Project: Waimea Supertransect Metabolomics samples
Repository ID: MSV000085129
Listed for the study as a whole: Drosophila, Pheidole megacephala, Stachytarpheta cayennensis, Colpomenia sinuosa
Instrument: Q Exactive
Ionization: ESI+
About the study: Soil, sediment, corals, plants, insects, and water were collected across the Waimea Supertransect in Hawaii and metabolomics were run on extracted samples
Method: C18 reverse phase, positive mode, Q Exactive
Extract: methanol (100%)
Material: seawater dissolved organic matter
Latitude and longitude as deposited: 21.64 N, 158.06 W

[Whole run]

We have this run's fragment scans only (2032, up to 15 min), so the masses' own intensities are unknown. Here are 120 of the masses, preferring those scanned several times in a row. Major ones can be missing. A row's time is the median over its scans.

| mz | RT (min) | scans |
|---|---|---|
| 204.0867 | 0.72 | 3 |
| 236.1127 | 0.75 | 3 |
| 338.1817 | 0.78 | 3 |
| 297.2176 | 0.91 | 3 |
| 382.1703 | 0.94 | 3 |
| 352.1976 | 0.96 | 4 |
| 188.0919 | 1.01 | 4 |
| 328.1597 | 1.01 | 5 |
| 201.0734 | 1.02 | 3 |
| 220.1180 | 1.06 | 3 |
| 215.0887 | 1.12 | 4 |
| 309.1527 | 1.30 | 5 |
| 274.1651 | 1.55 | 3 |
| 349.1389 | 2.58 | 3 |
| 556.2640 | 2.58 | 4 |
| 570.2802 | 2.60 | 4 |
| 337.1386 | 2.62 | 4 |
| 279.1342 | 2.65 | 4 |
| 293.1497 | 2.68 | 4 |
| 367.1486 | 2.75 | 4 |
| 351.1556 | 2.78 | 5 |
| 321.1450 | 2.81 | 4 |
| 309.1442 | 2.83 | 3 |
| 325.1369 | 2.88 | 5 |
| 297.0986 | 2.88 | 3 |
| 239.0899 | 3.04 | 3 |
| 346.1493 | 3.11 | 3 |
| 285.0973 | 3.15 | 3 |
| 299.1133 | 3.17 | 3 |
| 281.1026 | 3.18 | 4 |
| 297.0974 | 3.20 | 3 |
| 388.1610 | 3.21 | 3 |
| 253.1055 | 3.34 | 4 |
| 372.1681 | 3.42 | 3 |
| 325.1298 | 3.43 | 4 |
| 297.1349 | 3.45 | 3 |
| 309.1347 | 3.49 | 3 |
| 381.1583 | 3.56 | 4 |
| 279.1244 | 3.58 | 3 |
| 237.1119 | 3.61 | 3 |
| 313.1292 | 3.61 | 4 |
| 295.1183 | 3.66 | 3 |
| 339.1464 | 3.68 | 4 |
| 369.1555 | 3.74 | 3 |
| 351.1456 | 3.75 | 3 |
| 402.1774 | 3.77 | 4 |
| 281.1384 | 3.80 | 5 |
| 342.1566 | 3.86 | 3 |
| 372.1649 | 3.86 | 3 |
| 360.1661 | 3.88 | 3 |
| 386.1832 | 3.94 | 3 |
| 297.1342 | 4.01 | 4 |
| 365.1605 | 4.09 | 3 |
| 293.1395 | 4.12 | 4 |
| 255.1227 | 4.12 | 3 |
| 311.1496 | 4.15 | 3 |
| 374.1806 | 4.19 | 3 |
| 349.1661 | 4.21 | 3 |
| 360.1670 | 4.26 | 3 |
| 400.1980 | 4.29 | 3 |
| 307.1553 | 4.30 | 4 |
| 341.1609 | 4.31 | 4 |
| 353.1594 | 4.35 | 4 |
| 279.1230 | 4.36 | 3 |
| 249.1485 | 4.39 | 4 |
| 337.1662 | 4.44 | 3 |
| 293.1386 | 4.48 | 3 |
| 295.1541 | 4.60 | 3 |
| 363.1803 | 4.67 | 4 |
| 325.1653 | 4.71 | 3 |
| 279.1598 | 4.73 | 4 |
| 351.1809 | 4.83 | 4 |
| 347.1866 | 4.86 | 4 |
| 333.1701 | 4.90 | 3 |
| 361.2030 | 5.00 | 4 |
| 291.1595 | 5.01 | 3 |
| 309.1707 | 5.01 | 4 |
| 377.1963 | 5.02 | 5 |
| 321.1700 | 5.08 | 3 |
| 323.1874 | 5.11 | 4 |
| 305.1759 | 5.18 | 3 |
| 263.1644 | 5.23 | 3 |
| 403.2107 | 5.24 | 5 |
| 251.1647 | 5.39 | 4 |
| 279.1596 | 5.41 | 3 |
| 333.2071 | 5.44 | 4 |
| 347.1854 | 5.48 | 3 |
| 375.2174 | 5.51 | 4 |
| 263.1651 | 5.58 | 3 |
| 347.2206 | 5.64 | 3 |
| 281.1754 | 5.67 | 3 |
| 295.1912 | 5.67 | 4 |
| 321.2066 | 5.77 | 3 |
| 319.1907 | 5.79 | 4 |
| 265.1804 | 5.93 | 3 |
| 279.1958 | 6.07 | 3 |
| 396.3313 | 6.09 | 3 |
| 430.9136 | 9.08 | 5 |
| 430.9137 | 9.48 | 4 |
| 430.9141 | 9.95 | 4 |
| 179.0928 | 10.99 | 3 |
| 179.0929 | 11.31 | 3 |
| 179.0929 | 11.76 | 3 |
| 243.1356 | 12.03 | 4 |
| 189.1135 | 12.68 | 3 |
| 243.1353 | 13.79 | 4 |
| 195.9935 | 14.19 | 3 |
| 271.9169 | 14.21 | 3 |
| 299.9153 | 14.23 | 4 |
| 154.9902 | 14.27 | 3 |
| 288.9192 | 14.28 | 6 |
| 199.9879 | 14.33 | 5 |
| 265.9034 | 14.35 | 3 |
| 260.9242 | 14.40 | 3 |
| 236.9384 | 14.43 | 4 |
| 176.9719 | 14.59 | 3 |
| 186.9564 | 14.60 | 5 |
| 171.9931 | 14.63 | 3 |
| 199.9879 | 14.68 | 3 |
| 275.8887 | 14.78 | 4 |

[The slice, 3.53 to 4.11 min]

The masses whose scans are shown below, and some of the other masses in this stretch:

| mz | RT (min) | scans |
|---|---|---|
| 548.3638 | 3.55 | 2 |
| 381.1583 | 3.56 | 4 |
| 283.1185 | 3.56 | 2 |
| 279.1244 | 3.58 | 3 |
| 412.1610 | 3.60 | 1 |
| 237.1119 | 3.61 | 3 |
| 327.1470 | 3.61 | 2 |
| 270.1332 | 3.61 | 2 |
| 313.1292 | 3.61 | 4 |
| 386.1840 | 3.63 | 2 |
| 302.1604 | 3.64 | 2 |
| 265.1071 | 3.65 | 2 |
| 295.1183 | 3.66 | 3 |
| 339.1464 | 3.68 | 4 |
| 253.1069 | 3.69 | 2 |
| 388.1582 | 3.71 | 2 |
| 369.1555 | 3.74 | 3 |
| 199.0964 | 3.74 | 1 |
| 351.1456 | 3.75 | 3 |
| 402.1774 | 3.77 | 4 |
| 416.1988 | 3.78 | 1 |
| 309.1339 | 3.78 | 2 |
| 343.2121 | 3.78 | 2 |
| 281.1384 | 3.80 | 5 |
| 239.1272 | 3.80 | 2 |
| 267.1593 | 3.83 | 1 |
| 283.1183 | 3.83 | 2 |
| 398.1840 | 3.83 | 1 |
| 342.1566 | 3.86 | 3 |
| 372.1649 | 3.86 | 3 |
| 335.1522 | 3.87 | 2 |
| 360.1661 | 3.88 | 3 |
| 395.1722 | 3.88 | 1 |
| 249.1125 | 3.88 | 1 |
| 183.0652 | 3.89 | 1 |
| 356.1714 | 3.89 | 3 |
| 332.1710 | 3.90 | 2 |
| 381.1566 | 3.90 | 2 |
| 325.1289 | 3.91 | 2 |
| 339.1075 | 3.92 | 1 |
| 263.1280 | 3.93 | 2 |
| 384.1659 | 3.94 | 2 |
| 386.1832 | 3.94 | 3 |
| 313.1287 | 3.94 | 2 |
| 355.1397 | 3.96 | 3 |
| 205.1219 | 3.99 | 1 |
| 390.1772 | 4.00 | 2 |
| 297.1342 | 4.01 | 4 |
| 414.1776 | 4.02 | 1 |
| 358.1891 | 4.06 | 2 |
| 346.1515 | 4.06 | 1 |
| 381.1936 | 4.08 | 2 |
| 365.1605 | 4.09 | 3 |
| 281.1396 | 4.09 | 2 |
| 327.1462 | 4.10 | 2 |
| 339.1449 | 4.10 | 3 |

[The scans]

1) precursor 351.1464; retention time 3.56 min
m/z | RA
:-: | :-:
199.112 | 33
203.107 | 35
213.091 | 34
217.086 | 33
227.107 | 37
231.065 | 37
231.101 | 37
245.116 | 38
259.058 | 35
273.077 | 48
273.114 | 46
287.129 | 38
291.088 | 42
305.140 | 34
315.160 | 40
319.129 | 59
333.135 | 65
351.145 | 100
Best ion formula, uncertain: C18H23O7+.
Assigned peaks: 199.112 C14H15O+; 203.107 C13H15O2+; 213.091 C14H13O2+; 227.107 C15H15O2+; 231.065 C13H11O4+; 273.077 C15H13O5+; 273.114 C16H17O4+; 287.129 C17H19O4+; 291.088 C15H15O6+; 305.140 C17H21O5+; 333.135 C18H21O6+; 351.145 C18H23O7+ (precursor)

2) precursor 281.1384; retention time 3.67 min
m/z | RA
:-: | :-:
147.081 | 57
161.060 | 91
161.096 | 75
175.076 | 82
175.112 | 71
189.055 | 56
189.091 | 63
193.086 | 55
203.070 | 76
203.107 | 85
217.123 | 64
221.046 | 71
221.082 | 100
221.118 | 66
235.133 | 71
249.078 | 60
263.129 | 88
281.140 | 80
The ion is C15H21O5+.
Assigned peaks: 147.081 C10H11O+; 161.060 C10H9O2+; 161.096 C11H13O+; 175.076 C11H11O2+; 175.112 C12H15O+; 189.091 C12H13O2+; 193.086 C11H13O3+; 203.107 C13H15O2+; 217.123 C14H17O2+; 221.082 C12H13O4+; 221.118 C13H17O3+; 235.133 C14H19O3+; 263.129 C15H19O4+; 281.140 C15H21O5+ (precursor)

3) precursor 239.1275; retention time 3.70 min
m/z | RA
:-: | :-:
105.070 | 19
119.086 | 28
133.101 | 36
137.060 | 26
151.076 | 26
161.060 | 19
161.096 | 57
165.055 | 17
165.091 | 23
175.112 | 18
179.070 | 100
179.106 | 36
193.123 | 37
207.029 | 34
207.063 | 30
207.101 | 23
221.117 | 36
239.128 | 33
The ion is C13H19O4+.
Assigned peaks: 105.070 C8H9+; 119.086 C9H11+; 133.101 C10H13+; 137.060 C8H9O2+; 151.076 C9H11O2+; 161.060 C10H9O2+; 161.096 C11H13O+; 165.055 C9H9O3+; 165.091 C10H13O2+; 175.112 C12H15O+; 179.070 C10H11O3+; 193.123 C12H17O2+; 221.117 C13H17O3+; 239.128 C13H19O4+ (precursor)

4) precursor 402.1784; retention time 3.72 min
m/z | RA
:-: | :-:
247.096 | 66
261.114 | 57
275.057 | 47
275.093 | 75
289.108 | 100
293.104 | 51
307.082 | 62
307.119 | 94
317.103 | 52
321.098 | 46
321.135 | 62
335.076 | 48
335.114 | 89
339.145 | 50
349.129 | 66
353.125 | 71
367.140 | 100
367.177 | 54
C18H28NO9+; most likely C18H24O9 as [M+NH4]+. No structure assigned.
Assigned peaks: 261.114 C15H17O4+; 275.093 C15H15O5+; 289.108 C16H17O5+; 293.104 C15H17O6+; 307.082 C15H15O7+; 307.119 C16H19O6+; 317.103 C17H17O6+; 321.098 C16H17O7+; 321.135 C17H21O6+; 335.114 C17H19O7+; 339.145 C17H23O7+; 349.129 C18H21O7+; 353.125 C17H21O8+; 367.140 C18H23O8+

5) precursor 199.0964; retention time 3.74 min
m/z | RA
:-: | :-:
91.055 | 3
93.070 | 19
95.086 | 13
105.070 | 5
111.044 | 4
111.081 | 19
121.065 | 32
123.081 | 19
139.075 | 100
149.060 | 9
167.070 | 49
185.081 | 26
C10H15O4+; most likely C10H14O4 as [M+H]+. No structure assigned.
Assigned peaks: 93.070 C7H9+; 95.086 C7H11+; 105.070 C8H9+; 111.081 C7H11O+; 121.065 C8H9O+; 123.081 C8H11O+; 139.075 C8H11O2+; 149.060 C9H9O2+; 167.070 C9H11O3+; 185.081 C9H13O4+

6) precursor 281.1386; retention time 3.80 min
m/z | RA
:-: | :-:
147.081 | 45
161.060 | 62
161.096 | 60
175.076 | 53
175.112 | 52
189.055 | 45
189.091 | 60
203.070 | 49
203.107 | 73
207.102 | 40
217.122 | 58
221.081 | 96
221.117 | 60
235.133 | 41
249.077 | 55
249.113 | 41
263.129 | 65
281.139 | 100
The ion is C15H21O5+.
Assigned peaks: 147.081 C10H11O+; 161.060 C10H9O2+; 161.096 C11H13O+; 175.076 C11H11O2+; 175.112 C12H15O+; 189.091 C12H13O2+; 203.070 C12H11O3+; 203.107 C13H15O2+; 207.102 C12H15O3+; 217.122 C14H17O2+; 221.081 C12H13O4+; 249.113 C14H17O4+; 263.129 C15H19O4+; 281.139 C15H21O5+ (precursor)

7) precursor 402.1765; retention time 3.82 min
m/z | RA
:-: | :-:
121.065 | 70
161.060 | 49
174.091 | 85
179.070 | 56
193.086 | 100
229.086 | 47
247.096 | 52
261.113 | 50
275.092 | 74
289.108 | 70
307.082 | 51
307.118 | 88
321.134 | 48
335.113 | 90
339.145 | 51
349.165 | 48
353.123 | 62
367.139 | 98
The ion is C18H28NO9+.
Assigned peaks: 121.065 C8H9O+; 161.060 C10H9O2+; 174.091 C11H12NO+; 179.070 C10H11O3+; 193.086 C11H13O3+; 261.113 C15H17O4+; 275.092 C15H15O5+; 289.108 C16H17O5+; 307.082 C15H15O7+; 307.118 C16H19O6+; 321.134 C17H21O6+; 335.113 C17H19O7+; 339.145 C17H23O7+; 353.123 C17H21O8+; 367.139 C18H23O8+

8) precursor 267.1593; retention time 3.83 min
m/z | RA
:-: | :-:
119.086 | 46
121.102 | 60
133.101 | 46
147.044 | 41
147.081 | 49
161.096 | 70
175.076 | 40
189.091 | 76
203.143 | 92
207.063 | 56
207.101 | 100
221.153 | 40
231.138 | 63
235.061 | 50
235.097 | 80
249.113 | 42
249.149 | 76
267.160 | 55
C15H23O4+; most likely C15H22O4 as [M+H]+. No structure assigned.
Chance of each structure for C15H22O4 [M+H]+: CC1=COC2OC3(C)CCC4C(C)CCC1C24OO3: 0.10; not listed: 0.90
Assigned peaks: 119.086 C9H11+; 121.102 C9H13+; 133.101 C10H13+; 147.081 C10H11O+; 161.096 C11H13O+; 189.091 C12H13O2+; 203.143 C14H19O+; 231.138 C15H19O2+; 249.149 C15H21O3+; 267.160 C15H23O4+ (precursor)

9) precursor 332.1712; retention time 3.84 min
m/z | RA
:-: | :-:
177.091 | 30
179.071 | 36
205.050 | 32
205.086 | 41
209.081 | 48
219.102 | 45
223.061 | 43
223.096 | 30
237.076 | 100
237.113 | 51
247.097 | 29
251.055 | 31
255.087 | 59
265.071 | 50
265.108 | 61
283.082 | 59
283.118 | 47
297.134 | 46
C15H26NO7+; most likely C15H22O7 as [M+NH4]+. No structure assigned.
Assigned peaks: 177.091 C11H13O2+; 179.071 C10H11O3+; 205.086 C12H13O3+; 219.102 C13H15O3+; 237.076 C12H13O5+; 237.113 C13H17O4+; 247.097 C14H15O4+; 255.087 C12H15O6+; 265.108 C14H17O5+; 283.118 C14H19O6+; 297.134 C15H21O6+

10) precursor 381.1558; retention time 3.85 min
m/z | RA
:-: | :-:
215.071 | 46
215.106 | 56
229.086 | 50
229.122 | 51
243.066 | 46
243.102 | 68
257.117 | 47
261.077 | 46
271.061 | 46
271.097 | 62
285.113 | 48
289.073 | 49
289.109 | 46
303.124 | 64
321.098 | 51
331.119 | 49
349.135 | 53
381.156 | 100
C19H25O8+; most likely C19H24O8 as [M+H]+. No structure assigned.
Assigned peaks: 215.071 C13H11O3+; 229.086 C14H13O3+; 229.122 C15H17O2+; 243.102 C15H15O3+; 257.117 C16H17O3+; 261.077 C14H13O5+; 271.097 C16H15O4+; 285.113 C17H17O4+; 289.109 C16H17O5+; 303.124 C17H19O5+; 321.098 C16H17O7+; 331.119 C18H19O6+; 381.156 C19H25O8+ (precursor)

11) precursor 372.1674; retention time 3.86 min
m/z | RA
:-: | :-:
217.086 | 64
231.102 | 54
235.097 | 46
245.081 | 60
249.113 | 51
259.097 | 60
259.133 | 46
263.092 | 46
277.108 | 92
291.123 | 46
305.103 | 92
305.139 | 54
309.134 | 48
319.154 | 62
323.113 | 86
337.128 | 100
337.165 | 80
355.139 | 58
C17H26NO8+; most likely C17H22O8 as [M+NH4]+. No structure assigned.
Assigned peaks: 231.102 C14H15O3+; 235.097 C13H15O4+; 245.081 C14H13O4+; 249.113 C14H17O4+; 259.097 C15H15O4+; 259.133 C16H19O3+; 263.092 C14H15O5+; 277.108 C15H17O5+; 291.123 C16H19O5+; 305.103 C16H17O6+; 309.134 C16H21O6+; 323.113 C16H19O7+; 337.128 C17H21O7+; 355.139 C17H23O8+

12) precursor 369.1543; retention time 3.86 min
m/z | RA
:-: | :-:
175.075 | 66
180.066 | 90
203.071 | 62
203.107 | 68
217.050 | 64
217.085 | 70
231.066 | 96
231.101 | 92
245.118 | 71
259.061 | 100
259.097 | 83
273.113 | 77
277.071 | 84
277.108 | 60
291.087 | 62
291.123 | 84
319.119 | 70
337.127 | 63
C18H25O8+; most likely C18H24O8 as [M+H]+. No structure assigned.
Assigned peaks: 175.075 C11H11O2+; 203.071 C12H11O3+; 203.107 C13H15O2+; 245.118 C15H17O3+; 259.097 C15H15O4+; 273.113 C16H17O4+; 277.108 C15H17O5+; 291.087 C15H15O6+; 291.123 C16H19O5+; 319.119 C17H19O6+

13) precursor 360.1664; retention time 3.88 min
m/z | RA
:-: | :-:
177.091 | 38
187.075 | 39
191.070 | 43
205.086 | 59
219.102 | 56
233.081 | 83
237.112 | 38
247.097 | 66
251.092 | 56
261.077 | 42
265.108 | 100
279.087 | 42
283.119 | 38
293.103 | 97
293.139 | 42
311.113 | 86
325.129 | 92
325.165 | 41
C16H26NO8+; most likely C16H22O8 as [M+NH4]+. No structure assigned.
Assigned peaks: 177.091 C11H13O2+; 187.075 C12H11O2+; 191.070 C11H11O3+; 219.102 C13H15O3+; 233.081 C13H13O4+; 237.112 C13H17O4+; 247.097 C14H15O4+; 251.092 C13H15O5+; 261.077 C14H13O5+; 265.108 C14H17O5+; 279.087 C14H15O6+; 283.119 C14H19O6+; 293.103 C15H17O6+; 311.113 C15H19O7+; 325.129 C16H21O7+

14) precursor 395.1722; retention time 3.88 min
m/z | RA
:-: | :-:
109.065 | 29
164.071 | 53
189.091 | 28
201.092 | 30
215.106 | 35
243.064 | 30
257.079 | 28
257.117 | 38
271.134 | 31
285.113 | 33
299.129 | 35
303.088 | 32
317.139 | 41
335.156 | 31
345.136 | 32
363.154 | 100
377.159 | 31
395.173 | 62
Best ion formula, uncertain: C20H27O8+.
Assigned peaks: 109.065 C7H9O+; 189.091 C12H13O2+; 201.092 C13H13O2+; 271.134 C17H19O3+; 285.113 C17H17O4+; 299.129 C18H19O4+; 317.139 C18H21O5+; 345.136 C19H21O6+; 395.173 C20H27O8+ (precursor)

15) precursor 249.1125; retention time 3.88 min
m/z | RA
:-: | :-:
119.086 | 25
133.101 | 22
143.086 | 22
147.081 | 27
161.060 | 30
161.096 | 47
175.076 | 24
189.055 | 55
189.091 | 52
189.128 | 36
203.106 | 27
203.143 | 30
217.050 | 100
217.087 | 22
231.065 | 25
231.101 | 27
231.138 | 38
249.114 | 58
The ion is C14H17O4+.
Assigned peaks: 119.086 C9H11+; 133.101 C10H13+; 143.086 C11H11+; 147.081 C10H11O+; 161.060 C10H9O2+; 161.096 C11H13O+; 175.076 C11H11O2+; 189.055 C11H9O3+; 189.091 C12H13O2+; 217.087 C13H13O3+; 231.101 C14H15O3+; 249.114 C14H17O4+ (precursor)

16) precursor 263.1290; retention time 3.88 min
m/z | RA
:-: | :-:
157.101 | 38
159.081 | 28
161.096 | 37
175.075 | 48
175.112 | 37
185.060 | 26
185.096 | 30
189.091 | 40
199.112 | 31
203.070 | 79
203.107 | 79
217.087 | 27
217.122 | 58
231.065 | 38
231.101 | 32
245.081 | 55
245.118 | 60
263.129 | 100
The ion is C15H19O4+.
Assigned peaks: 157.101 C12H13+; 159.081 C11H11O+; 161.096 C11H13O+; 175.075 C11H11O2+; 175.112 C12H15O+; 185.060 C12H9O2+; 185.096 C13H13O+; 189.091 C12H13O2+; 199.112 C14H15O+; 203.070 C12H11O3+; 203.107 C13H15O2+; 217.087 C13H13O3+; 217.122 C14H17O2+; 245.118 C15H17O3+; 263.129 C15H19O4+ (precursor)

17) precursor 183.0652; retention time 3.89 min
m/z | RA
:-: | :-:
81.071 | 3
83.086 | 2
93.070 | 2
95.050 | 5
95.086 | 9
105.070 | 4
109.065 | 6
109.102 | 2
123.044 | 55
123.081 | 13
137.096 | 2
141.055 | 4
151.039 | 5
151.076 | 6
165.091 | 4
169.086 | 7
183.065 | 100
C9H11O4+; most likely C9H10O4 as [M+H]+. No structure assigned.
Chance of each structure for C9H10O4 [M+H]+: Hydroxyphenyllactic acid, O=C(O)C(O)Cc1ccc(O)cc1: 0.12; not listed: 0.88
Assigned peaks: 81.071 C6H9+; 83.086 C6H11+; 95.050 C6H7O+; 95.086 C7H11+; 105.070 C8H9+; 109.065 C7H9O+; 123.044 C7H7O2+; 141.055 C7H9O3+; 151.039 C8H7O3+; 183.065 C9H11O4+ (precursor)

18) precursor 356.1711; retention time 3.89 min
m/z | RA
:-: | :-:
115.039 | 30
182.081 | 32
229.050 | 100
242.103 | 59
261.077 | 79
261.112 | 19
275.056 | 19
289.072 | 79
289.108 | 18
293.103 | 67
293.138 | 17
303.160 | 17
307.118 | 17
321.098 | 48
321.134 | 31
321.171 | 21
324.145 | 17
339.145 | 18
Best ion formula, uncertain: C17H26NO7+. Another ion of the same compound would help confirm this.
Assigned peaks: 115.039 C5H7O3+; 182.081 C9H12NO3+; 242.103 C11H16NO5+; 261.077 C14H13O5+; 261.112 C15H17O4+; 289.108 C16H17O5+; 293.103 C15H17O6+; 293.138 C16H21O5+; 307.118 C16H19O6+; 321.134 C17H21O6+; 324.145 C16H22NO6+; 339.145 C17H23O7+

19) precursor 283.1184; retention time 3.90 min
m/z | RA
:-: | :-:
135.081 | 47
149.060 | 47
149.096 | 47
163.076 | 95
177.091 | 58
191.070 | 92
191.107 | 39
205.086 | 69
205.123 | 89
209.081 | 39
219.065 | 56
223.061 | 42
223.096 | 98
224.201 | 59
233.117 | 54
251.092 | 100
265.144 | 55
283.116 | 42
The ion is C14H19O6+.
Assigned peaks: 135.081 C9H11O+; 149.060 C9H9O2+; 149.096 C10H13O+; 163.076 C10H11O2+; 177.091 C11H13O2+; 191.070 C11H11O3+; 191.107 C12H15O2+; 205.086 C12H13O3+; 205.123 C13H17O2+; 219.065 C12H11O4+; 223.061 C11H11O5+; 223.096 C12H15O4+; 251.092 C13H15O5+; 283.116 C14H19O6+ (precursor)

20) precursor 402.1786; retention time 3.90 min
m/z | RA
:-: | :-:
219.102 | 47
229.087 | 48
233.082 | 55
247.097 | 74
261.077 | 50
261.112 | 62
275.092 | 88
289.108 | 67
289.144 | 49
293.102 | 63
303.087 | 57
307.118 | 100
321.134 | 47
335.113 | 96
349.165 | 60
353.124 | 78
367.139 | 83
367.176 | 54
C18H28NO9+; most likely C18H24O9 as [M+NH4]+. No structure assigned.
Assigned peaks: 219.102 C13H15O3+; 261.112 C15H17O4+; 275.092 C15H15O5+; 289.108 C16H17O5+; 289.144 C17H21O4+; 293.102 C15H17O6+; 303.087 C16H15O6+; 307.118 C16H19O6+; 321.134 C17H21O6+; 335.113 C17H19O7+; 353.124 C17H21O8+; 367.139 C18H23O8+

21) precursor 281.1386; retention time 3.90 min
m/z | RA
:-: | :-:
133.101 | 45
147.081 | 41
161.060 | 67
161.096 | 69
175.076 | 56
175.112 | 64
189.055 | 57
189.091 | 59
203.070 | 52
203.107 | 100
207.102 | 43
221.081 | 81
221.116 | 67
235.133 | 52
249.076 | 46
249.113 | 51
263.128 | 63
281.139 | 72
The ion is C15H21O5+.
Assigned peaks: 133.101 C10H13+; 147.081 C10H11O+; 161.060 C10H9O2+; 161.096 C11H13O+; 175.076 C11H11O2+; 175.112 C12H15O+; 189.091 C12H13O2+; 203.070 C12H11O3+; 203.107 C13H15O2+; 207.102 C12H15O3+; 221.081 C12H13O4+; 235.133 C14H19O3+; 249.113 C14H17O4+; 263.128 C15H19O4+; 281.139 C15H21O5+ (precursor)

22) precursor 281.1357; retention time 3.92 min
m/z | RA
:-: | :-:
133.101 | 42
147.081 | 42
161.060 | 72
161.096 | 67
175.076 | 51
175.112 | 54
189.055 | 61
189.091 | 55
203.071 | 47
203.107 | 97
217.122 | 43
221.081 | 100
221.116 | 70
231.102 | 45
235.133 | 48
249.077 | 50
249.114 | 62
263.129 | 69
Best ion formula, uncertain: C15H21O5+.
Assigned peaks: 133.101 C10H13+; 147.081 C10H11O+; 161.060 C10H9O2+; 161.096 C11H13O+; 175.076 C11H11O2+; 175.112 C12H15O+; 203.071 C12H11O3+; 203.107 C13H15O2+; 217.122 C14H17O2+; 221.081 C12H13O4+; 231.102 C14H15O3+; 235.133 C14H19O3+; 249.114 C14H17O4+; 263.129 C15H19O4+

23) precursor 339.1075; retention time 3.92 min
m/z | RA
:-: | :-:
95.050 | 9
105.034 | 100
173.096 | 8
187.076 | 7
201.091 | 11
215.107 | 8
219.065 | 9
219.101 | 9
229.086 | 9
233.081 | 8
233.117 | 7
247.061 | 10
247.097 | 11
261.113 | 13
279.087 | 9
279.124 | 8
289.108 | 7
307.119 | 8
Best ion formula, uncertain: C16H19O8+.
Assigned peaks: 95.050 C6H7O+; 105.034 C7H5O+; 173.096 C12H13O+; 187.076 C12H11O2+; 201.091 C13H13O2+; 215.107 C14H15O2+; 219.065 C12H11O4+; 229.086 C14H13O3+; 233.081 C13H13O4+; 233.117 C14H17O3+; 247.061 C13H11O5+; 247.097 C14H15O4+; 261.113 C15H17O4+; 279.087 C14H15O6+

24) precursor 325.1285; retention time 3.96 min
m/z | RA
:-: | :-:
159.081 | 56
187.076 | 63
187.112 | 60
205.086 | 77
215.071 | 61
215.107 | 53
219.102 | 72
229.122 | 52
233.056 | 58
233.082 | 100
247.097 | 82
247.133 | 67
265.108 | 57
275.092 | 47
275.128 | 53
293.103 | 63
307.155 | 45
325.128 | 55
Elutes with scan 13, and the two masses fit one molecule, C16H22O8, as [M+NH4]+ there and [M+H-H2O]+ here. That would make the ion C16H21O7+.
Assigned peaks: 159.081 C11H11O+; 187.076 C12H11O2+; 187.112 C13H15O+; 205.086 C12H13O3+; 215.071 C13H11O3+; 215.107 C14H15O2+; 219.102 C13H15O3+; 229.122 C15H17O2+; 233.082 C13H13O4+; 247.097 C14H15O4+; 247.133 C15H19O3+; 265.108 C14H17O5+; 275.092 C15H15O5+; 293.103 C15H17O6+; 325.128 C16H21O7+ (precursor)

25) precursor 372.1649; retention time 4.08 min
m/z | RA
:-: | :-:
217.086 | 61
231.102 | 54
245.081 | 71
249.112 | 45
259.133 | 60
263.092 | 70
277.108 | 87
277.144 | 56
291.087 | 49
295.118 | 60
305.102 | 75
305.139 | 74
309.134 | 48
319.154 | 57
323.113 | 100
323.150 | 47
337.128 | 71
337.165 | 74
C17H26NO8+; most likely C17H22O8 as [M+NH4]+. No structure assigned.
Assigned peaks: 231.102 C14H15O3+; 245.081 C14H13O4+; 249.112 C14H17O4+; 259.133 C16H19O3+; 263.092 C14H15O5+; 277.108 C15H17O5+; 277.144 C16H21O4+; 291.087 C15H15O6+; 295.118 C15H19O6+; 305.102 C16H17O6+; 309.134 C16H21O6+; 323.113 C16H19O7+; 337.128 C17H21O7+

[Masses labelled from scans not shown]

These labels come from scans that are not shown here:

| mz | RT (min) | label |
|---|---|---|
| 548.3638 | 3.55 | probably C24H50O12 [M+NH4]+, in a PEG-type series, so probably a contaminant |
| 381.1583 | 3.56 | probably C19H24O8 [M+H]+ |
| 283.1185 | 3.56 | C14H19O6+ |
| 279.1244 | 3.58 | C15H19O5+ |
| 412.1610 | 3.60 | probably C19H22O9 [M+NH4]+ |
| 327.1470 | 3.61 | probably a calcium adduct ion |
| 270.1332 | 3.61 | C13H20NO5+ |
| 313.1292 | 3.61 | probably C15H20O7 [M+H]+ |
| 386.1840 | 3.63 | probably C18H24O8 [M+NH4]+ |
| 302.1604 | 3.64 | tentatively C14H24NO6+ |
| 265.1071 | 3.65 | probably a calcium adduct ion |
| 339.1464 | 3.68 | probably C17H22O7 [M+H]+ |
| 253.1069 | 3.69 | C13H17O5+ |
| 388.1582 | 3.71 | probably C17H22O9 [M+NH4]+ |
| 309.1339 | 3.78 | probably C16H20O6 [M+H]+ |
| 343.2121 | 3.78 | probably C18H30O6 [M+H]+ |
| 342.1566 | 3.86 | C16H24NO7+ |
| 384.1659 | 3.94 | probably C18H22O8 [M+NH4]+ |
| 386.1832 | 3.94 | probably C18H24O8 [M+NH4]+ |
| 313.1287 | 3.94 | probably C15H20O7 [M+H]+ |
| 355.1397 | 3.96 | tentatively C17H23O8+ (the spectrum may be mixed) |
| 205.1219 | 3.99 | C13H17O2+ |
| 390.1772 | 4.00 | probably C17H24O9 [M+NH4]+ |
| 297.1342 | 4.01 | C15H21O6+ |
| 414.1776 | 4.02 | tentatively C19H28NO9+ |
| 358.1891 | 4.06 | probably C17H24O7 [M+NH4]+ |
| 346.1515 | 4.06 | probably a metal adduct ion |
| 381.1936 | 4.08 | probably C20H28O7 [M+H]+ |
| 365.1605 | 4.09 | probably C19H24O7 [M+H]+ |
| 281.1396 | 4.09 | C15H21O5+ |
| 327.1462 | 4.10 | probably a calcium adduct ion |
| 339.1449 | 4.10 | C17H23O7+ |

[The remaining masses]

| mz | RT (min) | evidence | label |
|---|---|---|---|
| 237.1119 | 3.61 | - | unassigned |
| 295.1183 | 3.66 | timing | probably [M+H-H2O]+ of the molecule that gives 313.1292 (C15H20O7) |
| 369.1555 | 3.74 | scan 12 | probably C18H24O8 [M+H]+ |
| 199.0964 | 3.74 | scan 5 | probably C10H14O4 [M+H]+ |
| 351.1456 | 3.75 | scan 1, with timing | probably [M+H-H2O]+ of the molecule that gives 369.1555 (C18H24O8) |
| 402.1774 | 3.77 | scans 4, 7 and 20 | probably C18H24O9 [M+NH4]+ |
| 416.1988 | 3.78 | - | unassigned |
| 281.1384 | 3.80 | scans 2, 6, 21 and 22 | C15H21O5+ |
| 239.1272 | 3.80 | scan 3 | C13H19O4+ |
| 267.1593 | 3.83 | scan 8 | probably C15H22O4 [M+H]+ |
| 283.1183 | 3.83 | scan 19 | C14H19O6+ |
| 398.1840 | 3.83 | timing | probably [M+NH4]+ of the molecule that gives 381.1566 (C19H24O8) |
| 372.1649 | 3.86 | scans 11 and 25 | probably C17H22O8 [M+NH4]+ |
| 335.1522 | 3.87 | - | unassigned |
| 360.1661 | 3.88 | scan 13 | probably C16H22O8 [M+NH4]+ |
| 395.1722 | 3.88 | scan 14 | tentatively C20H27O8+ |
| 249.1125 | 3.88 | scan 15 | C14H17O4+ |
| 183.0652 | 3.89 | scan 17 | probably C9H10O4 [M+H]+ |
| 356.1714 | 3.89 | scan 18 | tentatively C17H26NO7+ |
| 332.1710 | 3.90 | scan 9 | probably C15H22O7 [M+NH4]+ |
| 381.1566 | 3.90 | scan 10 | probably C19H24O8 [M+H]+ |
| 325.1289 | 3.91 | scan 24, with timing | probably [M+H-H2O]+ of the molecule that gives 360.1661 (C16H22O8) |
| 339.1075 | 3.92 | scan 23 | tentatively C16H19O8+ |
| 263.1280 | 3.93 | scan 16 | C15H19O4+ |

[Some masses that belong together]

- At 3.61 min, 2 masses probably come from one molecule, C15H20O7: 313.1292 [M+H]+ and 295.1183 [M+H-H2O]+.
- At 3.74 min, 2 masses probably come from one molecule, C18H24O8: 369.1555 [M+H]+ and 351.1456 [M+H-H2O]+.
- At 3.88 min, 2 masses probably come from one molecule, C16H22O8: 360.1661 [M+NH4]+ and 325.1289 [M+H-H2O]+.
- At 3.90 min, 2 masses probably come from one molecule, C19H24O8: 381.1566 [M+H]+ and 398.1840 [M+NH4]+.